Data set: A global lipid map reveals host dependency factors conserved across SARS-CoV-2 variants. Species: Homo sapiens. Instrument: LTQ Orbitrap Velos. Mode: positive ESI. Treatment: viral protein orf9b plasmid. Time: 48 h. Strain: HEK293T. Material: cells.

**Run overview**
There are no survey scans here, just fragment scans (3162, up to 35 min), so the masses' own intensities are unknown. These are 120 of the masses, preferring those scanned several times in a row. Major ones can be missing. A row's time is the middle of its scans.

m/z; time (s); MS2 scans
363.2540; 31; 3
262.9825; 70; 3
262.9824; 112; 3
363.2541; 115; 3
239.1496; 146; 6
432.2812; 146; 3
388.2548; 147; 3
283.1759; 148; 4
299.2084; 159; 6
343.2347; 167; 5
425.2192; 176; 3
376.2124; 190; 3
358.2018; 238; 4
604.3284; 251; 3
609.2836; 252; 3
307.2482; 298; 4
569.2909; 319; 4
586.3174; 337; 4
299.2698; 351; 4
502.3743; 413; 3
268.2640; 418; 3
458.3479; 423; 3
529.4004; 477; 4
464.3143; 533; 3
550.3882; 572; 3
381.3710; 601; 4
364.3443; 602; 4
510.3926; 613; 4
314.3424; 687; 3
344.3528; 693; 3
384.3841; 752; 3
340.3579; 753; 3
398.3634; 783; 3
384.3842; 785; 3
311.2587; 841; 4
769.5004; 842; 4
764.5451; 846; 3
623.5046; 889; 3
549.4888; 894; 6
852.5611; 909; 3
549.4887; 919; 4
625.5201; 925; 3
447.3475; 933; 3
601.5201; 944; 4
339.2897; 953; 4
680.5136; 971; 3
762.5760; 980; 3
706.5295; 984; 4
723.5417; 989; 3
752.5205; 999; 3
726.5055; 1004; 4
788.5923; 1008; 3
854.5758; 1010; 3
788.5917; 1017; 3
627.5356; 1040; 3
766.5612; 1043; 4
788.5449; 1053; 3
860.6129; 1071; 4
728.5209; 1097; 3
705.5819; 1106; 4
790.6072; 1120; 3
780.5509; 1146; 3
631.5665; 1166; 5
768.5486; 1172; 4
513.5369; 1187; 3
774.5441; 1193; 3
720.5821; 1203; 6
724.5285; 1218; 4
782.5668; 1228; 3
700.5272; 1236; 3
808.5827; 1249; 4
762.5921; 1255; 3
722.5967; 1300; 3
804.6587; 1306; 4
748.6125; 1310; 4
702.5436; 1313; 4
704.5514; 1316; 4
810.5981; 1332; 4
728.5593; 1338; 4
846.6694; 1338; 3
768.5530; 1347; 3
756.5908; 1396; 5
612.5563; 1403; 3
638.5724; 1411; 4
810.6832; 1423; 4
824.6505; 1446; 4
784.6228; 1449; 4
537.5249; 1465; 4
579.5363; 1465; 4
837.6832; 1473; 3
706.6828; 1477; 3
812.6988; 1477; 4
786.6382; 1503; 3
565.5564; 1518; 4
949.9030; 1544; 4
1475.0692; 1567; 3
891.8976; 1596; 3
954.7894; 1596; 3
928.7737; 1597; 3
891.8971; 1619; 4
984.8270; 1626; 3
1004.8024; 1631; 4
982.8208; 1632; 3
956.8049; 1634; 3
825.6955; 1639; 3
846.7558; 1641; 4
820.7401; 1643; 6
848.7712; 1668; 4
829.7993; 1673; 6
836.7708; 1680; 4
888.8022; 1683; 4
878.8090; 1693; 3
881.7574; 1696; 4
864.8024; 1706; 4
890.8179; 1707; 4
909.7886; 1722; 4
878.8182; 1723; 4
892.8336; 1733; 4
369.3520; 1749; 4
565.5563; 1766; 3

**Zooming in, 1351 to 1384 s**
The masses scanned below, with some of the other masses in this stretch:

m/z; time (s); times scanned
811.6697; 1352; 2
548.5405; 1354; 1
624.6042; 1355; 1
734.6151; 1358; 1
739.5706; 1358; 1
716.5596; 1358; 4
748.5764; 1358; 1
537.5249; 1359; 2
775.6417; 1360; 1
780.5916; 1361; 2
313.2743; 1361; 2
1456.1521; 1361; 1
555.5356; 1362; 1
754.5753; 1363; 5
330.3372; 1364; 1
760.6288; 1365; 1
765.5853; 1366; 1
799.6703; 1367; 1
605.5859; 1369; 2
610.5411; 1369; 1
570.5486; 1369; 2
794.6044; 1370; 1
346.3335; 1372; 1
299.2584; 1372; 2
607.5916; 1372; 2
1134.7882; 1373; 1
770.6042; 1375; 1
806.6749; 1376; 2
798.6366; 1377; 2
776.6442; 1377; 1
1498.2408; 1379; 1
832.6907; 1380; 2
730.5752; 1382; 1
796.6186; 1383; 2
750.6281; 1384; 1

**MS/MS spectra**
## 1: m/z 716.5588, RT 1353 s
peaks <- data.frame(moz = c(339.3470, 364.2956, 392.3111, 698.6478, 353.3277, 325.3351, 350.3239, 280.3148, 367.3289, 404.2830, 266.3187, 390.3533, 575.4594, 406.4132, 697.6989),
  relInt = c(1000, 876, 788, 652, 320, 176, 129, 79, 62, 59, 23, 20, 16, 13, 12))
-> Composition C40H79NO7P+; not identified further. A better scan would help confirm this.

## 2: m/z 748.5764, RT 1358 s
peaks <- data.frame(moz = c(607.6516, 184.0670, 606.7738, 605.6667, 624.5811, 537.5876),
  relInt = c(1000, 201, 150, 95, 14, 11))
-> Ion formula probably C41H81NO8P+. What was isolated is the M+2 isotope of that ion.

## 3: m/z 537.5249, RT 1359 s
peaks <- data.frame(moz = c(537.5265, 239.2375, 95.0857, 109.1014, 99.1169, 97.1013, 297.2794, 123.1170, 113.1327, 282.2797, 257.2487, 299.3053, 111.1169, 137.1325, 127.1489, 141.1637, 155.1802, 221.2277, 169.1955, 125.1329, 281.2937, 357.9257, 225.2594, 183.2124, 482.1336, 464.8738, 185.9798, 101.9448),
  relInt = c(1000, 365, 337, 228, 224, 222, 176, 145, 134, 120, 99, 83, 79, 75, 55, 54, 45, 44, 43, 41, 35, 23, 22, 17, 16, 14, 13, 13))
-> Formula candidates: C35H69O3+ 0.79. If right, neutral C35H68O3, [M+H]+. Assuming C35H69O3+: assigned ions: 297.2794 C19H37O2+, 257.2487 C16H33O2+, 239.2375 C16H31O+, 221.2277 C16H29+, 169.1955 C12H25+, 155.1802 C11H23+, 141.1637 C10H21+, 137.1325 C10H17+, 127.1489 C9H19+, 125.1329 C9H17+, 123.1170 C9H15+, 113.1327 C8H17+, 111.1169 C8H15+, 109.1014 C8H13+, 99.1169 C7H15+, 97.1013 C7H13+, 95.0857 C7H11+.

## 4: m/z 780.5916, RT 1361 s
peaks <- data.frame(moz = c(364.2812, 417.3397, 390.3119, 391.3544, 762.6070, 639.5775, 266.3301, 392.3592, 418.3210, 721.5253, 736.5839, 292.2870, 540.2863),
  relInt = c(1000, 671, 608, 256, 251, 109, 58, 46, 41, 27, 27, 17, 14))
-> Ion formula probably C45H83NO7P+.

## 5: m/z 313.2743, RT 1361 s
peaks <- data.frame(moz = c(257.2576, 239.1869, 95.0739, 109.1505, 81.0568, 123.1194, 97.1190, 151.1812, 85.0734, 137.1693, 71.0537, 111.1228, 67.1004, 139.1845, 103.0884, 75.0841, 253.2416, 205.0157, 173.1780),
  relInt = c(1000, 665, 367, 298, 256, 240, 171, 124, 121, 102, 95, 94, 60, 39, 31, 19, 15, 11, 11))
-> Ion formula probably C19H37O3+. A better scan would help confirm this. Some main peaks are unassigned, so the spectrum may be mixed.

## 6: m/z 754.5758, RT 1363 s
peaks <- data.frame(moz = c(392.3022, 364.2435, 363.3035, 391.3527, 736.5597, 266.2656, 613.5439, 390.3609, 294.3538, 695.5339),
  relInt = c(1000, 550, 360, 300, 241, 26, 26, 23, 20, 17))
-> Ion formula probably C43H81NO7P+. A better scan would help confirm this.

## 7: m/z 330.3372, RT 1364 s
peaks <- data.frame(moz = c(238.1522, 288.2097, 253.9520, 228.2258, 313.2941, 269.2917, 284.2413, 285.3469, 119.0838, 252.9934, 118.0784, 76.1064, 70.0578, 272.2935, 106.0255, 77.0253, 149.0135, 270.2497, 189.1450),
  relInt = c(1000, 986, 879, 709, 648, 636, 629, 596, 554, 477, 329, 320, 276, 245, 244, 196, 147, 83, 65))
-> Ion formula probably C20H44NO2+. Some main peaks are unassigned, so the spectrum may be mixed.

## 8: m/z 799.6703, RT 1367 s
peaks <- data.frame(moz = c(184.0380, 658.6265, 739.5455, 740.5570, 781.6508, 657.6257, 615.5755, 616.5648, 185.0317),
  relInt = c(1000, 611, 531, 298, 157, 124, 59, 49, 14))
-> Likely the lipid SM 41:2;O2 (C46H91N2O6P, [M+H]+). (p = 0.83).
Peak formulas, by exact mass:
658.6265 = C40H85NO3P+ (loss of C6H7NO3)
184.0380 = C4H11NO5P+

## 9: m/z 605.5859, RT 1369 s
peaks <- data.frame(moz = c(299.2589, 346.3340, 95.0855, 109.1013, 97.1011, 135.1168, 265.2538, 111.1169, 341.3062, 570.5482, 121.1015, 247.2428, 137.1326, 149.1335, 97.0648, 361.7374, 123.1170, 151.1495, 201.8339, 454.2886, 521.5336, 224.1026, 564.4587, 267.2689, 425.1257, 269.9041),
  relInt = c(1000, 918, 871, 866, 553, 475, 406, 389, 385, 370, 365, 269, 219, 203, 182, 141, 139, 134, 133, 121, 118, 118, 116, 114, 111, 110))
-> Likely inorganic or metal-containing ion. A better scan would help confirm this. (p = 0.78)

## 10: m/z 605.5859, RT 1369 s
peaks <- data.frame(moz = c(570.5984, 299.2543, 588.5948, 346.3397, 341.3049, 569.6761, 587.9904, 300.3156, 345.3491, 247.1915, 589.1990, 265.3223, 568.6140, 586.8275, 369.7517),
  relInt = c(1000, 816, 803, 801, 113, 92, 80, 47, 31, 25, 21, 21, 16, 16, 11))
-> Likely inorganic or metal-containing ion. A better scan would help confirm this. (p = 0.78)

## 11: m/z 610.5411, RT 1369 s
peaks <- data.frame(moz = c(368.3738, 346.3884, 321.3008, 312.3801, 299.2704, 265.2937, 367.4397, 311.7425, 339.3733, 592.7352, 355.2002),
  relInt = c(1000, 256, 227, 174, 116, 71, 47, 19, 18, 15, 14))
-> Ion formula probably C37H72NO5+. A better scan would help confirm this.

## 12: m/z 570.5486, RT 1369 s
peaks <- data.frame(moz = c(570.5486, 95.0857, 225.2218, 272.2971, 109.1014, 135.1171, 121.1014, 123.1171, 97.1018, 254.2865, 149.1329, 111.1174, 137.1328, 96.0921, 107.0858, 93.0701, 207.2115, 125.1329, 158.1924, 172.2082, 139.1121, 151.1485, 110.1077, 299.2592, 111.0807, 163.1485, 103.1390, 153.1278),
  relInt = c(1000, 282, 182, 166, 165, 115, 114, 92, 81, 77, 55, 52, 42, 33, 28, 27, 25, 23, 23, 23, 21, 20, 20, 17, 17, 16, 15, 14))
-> Fragments with one fitting formula: 163.1485 C12H19+, 151.1485 C11H19+, 149.1329 C11H17+, 139.1121 C9H15O+, 137.1328 C10H17+, 135.1171 C10H15+, 125.1329 C9H17+, 123.1171 C9H15+, 121.1014 C9H13+, 111.1174 C8H15+, 111.0807 C7H11O+, 109.1014 C8H13+, 107.0858 C8H11+, 97.1018 C7H13+, 95.0857 C7H11+, 93.0701 C7H9+.

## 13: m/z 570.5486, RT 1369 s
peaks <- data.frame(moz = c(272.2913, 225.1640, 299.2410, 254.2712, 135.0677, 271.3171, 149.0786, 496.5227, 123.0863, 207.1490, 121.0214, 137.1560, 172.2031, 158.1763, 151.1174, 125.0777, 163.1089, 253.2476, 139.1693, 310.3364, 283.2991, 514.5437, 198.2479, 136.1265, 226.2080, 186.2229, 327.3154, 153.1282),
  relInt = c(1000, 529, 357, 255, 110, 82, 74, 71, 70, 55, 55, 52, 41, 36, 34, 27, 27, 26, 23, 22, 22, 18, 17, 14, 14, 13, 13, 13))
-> Ion formula probably C35H72NO4+. A better scan would help confirm this. Some main peaks are unassigned, so the spectrum may be mixed.

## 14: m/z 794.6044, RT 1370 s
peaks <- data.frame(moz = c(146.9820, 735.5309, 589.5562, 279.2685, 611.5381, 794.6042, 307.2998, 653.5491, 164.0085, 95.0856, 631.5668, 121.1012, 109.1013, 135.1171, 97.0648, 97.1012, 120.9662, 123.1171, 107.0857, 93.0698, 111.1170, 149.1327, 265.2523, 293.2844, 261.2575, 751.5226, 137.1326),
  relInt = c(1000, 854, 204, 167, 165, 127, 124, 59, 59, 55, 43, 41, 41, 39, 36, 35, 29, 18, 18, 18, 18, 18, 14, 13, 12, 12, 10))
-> A weak lead: PC O-36:2, C44H86NO7P, [M+Na]+. (p = 0.64).
Peak formulas, by exact mass:
794.6042 = precursor
735.5309 = C41H77NaO7P+ (loss of C3H9N)
611.5381 = C39H72NaO3+ (loss of C5H14NO4P)
589.5562 = C39H73O3+
307.2998 = C21H39O+
279.2685 = C19H35O+
164.0085 = C2H8NNaO4P+
146.9820 = C2H5NaO4P+
121.1012 = C9H13+
109.1013 = C8H13+
95.0856 = C7H11+

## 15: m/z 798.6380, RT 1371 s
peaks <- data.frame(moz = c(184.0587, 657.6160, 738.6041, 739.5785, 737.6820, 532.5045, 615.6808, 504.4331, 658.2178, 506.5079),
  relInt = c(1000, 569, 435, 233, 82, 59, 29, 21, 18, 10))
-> Ion formula probably C46H89NO7P+.

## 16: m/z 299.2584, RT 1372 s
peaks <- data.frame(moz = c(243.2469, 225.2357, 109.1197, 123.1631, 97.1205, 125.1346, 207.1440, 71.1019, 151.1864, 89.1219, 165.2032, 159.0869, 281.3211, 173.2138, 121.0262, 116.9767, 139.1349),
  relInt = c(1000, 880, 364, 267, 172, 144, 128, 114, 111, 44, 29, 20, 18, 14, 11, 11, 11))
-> Composition C18H35O3+; not identified further. A better scan would help confirm this. Some main peaks are unassigned, so the spectrum may be mixed.

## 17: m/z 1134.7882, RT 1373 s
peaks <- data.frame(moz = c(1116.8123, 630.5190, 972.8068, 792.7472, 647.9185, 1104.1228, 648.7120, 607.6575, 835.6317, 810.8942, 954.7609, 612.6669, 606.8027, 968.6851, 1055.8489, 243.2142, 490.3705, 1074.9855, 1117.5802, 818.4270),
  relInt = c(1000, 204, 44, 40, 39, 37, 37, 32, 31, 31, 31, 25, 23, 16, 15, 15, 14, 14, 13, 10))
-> Ion formula probably C60H112NO18+. A better scan would help confirm this. Some main peaks are unassigned, so the spectrum may be mixed.

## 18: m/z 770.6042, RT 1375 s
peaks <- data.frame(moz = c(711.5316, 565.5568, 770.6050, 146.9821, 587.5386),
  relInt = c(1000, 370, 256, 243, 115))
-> C42H86NNaO7P+; most likely C42H86NO7P as [M+Na]+. No structure assigned. (p = 0.87). Class: Glycerophospholipids.
Peak formulas, by exact mass:
770.6050 = precursor
711.5316 = C39H77NaO7P+ (loss of C3H9N)
587.5386 = C37H72NaO3+ (loss of C5H14NO4P)
565.5568 = C37H73O3+
146.9821 = C2H5NaO4P+

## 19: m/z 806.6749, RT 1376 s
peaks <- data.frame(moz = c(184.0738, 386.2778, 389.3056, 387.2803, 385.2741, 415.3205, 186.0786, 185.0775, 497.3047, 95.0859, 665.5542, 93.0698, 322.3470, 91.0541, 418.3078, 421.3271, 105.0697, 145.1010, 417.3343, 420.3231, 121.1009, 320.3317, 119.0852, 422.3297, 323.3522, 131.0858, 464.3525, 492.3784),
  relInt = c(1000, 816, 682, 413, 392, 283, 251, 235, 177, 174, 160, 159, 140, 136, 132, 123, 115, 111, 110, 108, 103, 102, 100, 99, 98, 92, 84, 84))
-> Fragments with one fitting formula: 145.1010 C11H13+, 131.0858 C10H11+, 121.1009 C9H13+, 119.0852 C9H11+, 105.0697 C8H9+, 95.0859 C7H11+, 93.0698 C7H9+, 91.0541 C7H7+.

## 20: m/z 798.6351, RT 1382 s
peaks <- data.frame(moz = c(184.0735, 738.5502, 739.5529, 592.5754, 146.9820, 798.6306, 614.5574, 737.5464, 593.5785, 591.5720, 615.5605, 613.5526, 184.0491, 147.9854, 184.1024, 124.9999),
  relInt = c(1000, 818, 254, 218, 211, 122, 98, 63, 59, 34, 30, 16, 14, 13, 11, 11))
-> Ion formula probably C46H89NO7P+. A better scan would help confirm this.

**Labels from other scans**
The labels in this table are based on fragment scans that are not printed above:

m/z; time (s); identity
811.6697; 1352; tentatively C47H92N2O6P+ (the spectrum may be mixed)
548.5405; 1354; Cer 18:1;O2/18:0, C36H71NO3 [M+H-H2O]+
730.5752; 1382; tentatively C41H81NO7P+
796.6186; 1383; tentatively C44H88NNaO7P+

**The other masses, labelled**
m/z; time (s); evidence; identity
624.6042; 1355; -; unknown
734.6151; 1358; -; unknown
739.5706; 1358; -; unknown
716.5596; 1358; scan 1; probably C40H79NO7P+
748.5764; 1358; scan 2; perhaps an isotope peak of C41H81NO8P+
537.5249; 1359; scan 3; unknown
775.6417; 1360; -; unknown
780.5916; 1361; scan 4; tentatively C45H83NO7P+
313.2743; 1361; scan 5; tentatively C19H37O3+ (the spectrum may be mixed)
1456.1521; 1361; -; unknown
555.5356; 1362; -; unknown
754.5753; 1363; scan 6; tentatively C43H81NO7P+
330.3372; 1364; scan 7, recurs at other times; tentatively C20H44NO2+ (the spectrum may be mixed) (perhaps background, or a peak's tail)
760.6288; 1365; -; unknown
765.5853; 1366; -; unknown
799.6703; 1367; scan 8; likely SM 41:2;O2, C46H91N2O6P [M+H]+
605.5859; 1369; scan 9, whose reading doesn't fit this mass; unknown
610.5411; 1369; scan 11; tentatively C37H72NO5+
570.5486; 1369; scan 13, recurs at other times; tentatively C35H72NO4+ (the spectrum may be mixed) (perhaps background, or a peak's tail)
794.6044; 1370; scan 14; tentatively PC O-36:2, C44H86NO7P [M+Na]+
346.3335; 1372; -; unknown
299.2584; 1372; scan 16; probably C18H35O3+ (the spectrum may be mixed)
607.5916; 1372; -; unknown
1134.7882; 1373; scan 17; tentatively C60H112NO18+ (the spectrum may be mixed)
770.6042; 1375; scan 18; probably C42H86NO7P [M+Na]+
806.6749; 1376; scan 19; unknown
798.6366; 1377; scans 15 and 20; tentatively C46H89NO7P+
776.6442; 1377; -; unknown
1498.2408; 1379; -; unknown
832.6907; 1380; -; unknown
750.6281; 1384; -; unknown